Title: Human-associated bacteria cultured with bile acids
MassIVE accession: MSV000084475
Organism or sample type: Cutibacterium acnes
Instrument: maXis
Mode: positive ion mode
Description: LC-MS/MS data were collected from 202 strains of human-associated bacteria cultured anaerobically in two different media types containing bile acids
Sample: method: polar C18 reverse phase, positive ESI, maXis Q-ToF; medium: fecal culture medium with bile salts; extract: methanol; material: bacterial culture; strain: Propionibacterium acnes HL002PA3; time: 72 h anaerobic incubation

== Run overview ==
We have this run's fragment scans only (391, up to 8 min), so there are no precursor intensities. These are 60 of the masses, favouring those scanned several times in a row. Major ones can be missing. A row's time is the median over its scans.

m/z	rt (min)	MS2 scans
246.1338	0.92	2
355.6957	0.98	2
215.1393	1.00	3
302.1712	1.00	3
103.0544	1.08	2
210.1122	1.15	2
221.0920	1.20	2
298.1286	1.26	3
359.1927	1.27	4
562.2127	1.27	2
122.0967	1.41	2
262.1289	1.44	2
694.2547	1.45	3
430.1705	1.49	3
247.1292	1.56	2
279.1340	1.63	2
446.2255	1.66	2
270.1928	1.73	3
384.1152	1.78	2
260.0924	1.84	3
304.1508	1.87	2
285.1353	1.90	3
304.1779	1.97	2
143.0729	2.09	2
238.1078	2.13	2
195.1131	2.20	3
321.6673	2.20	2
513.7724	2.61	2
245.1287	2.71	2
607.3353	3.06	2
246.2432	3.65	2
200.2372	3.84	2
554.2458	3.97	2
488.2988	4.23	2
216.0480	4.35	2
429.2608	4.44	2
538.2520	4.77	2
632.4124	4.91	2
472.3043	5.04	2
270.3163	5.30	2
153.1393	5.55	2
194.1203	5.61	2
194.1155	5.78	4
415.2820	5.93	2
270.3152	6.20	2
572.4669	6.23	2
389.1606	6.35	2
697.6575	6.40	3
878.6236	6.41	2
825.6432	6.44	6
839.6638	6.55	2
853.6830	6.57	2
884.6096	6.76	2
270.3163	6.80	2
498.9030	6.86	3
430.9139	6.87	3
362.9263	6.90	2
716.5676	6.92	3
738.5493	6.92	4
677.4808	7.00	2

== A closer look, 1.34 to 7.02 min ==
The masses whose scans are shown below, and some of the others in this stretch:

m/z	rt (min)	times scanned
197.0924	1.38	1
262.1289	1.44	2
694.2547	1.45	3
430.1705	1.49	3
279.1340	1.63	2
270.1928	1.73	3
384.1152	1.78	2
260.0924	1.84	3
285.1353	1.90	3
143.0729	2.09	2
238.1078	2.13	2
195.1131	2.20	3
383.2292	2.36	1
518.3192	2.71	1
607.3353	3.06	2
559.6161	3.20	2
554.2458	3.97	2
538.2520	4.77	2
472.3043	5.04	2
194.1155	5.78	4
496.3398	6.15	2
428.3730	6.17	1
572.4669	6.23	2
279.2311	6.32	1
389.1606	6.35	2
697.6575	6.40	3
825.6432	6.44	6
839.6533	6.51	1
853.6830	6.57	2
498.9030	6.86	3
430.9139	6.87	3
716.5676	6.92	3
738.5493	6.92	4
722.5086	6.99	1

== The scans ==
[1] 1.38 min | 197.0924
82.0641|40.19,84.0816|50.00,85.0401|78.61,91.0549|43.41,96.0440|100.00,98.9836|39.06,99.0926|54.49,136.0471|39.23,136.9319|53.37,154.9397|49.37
Best ion formula, uncertain: C9H13N2O3+. Much of the strong signal is not assigned to this ion.

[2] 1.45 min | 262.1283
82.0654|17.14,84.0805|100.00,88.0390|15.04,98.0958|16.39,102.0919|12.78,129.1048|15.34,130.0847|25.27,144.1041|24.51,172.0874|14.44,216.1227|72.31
The ion is C11H20NO6+. (p = 0.95). Likely class: Carboxylic acids and derivatives.
Peaks: m/z 82.0654 C5H8N+; m/z 84.0805 C5H10N+; m/z 88.0390 C3H6NO2+; m/z 98.0958 C6H12N+; m/z 102.0919 C5H12NO+; m/z 216.1227 C10H18NO4+

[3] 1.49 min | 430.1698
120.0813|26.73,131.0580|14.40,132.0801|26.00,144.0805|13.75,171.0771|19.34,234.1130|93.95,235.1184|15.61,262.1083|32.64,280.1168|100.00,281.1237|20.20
Likely formula C19H27NO10 ([M+H]+, ion C19H28NO10+). (p = 0.91).
Peaks: m/z 120.0813 C8H10N+; m/z 132.0801 C9H10N+; m/z 144.0805 C10H10N+; m/z 234.1130 C13H16NO3+; m/z 280.1168 C14H18NO5+; m/z 281.1237 C11H21O8+

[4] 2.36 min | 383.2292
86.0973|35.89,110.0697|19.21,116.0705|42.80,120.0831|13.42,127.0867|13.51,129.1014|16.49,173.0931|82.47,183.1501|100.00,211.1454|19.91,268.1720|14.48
The ion is C18H31N4O5+. This scan alone may not settle the call.

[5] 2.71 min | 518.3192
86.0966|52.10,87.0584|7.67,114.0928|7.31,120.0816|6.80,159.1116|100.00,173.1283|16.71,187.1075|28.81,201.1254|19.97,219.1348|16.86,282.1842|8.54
Likely formula C23H43N5O8 ([M+H]+, ion C23H44N5O8+). (p = 0.93).
Peaks: m/z 86.0966 C5H12N+; m/z 159.1116 C7H15N2O2+; m/z 173.1283 C8H17N2O2+; m/z 187.1075 C8H15N2O3+; m/z 201.1254 C12H15N3+•; m/z 219.1348 C12H17N3O+•; m/z 282.1842 C19H24NO+

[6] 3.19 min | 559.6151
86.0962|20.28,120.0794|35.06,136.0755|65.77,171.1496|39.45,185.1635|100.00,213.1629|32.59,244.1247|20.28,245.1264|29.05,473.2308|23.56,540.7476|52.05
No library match. No confident formula. Fragments with one fitting formula: 171.1496 C9H19N2O+, 136.0755 C8H10NO+, 86.0962 C5H12N+. Commonly read as 136.0755 (tyrosine immonium), 86.0962 (leucine or isoleucine immonium), though other structures fit.

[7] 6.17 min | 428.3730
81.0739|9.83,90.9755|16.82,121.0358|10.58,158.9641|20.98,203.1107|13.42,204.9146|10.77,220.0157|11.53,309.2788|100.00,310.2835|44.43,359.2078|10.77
Best ion formula, uncertain: C25H50NO4+.

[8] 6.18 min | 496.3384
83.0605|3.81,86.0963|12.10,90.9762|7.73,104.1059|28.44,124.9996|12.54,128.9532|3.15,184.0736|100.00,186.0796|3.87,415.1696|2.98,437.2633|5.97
Tentative: LPC 16:0 (C24H50NO7P, [M+H]+). (lysophosphatidylcholine).
Peaks: m/z 86.0963 C5H12N+; m/z 104.1059 C5H14NO+; m/z 124.9996 C2H6O4P+; m/z 184.0736 C5H15NO4P+

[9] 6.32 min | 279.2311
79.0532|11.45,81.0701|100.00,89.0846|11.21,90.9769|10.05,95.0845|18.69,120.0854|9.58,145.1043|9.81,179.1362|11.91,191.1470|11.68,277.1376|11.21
The ion is C18H31O2+. (p = 0.92).
Chance of each structure for C18H30O2 [M+H]+: 0.08 CC12CCC3C4CCC(O)CC4CCC3C1CCC2O; 0.92 not listed
Peaks: m/z 79.0532 C6H7+; m/z 81.0701 C6H9+; m/z 95.0845 C7H11+

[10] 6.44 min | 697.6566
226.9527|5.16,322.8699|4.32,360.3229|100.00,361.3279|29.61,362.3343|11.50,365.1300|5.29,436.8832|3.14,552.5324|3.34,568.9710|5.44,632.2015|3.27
The ion is C44H86N2NaO2+. (p = 0.99).
Peaks: m/z 360.3229 C22H43NNaO+

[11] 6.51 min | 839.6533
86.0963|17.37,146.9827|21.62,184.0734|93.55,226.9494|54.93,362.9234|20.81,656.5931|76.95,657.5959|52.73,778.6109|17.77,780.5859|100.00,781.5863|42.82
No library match. No confident formula. Fragments with one fitting formula: 86.0963 C5H12N+.

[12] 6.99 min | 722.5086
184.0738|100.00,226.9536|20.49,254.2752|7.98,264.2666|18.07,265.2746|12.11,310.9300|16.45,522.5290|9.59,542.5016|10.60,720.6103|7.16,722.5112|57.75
Level 4: C41H73NO7P+.
Peaks: m/z 184.0738 C5H15NO4P+; m/z 264.2666 C18H34N+; m/z 722.5112 C41H73NO7P+ (precursor)

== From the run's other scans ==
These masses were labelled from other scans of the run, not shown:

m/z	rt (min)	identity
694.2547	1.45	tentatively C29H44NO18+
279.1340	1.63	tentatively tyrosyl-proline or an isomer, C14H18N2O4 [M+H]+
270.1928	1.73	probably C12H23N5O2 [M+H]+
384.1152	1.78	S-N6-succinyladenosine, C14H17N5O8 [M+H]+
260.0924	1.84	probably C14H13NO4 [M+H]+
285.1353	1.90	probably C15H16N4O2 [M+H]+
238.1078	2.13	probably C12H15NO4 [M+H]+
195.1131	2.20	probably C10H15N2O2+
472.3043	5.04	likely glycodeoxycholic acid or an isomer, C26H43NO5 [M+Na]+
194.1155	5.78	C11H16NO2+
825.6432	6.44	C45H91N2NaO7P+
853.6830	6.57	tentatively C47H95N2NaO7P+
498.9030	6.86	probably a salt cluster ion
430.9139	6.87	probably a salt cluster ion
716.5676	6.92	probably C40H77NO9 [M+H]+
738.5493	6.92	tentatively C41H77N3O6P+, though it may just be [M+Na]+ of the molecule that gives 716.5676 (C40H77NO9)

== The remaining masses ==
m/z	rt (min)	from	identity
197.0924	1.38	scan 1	tentatively C9H13N2O3+ (the spectrum may be mixed)
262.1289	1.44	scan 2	C11H20NO6+
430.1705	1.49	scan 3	probably C19H27NO10 [M+H]+
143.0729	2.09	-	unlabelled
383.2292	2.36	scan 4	probably C18H31N4O5+
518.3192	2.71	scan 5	probably C23H43N5O8 [M+H]+
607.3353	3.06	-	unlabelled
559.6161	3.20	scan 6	unlabelled
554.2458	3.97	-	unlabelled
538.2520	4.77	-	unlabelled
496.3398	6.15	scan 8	tentatively LPC 16:0 or an isomer, C24H50NO7P [M+H]+
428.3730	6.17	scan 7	tentatively C25H50NO4+
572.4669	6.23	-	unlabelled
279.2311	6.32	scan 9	C18H31O2+
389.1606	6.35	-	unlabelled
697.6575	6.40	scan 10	C44H86N2NaO2+
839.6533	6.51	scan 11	unlabelled
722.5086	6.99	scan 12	C41H73NO7P+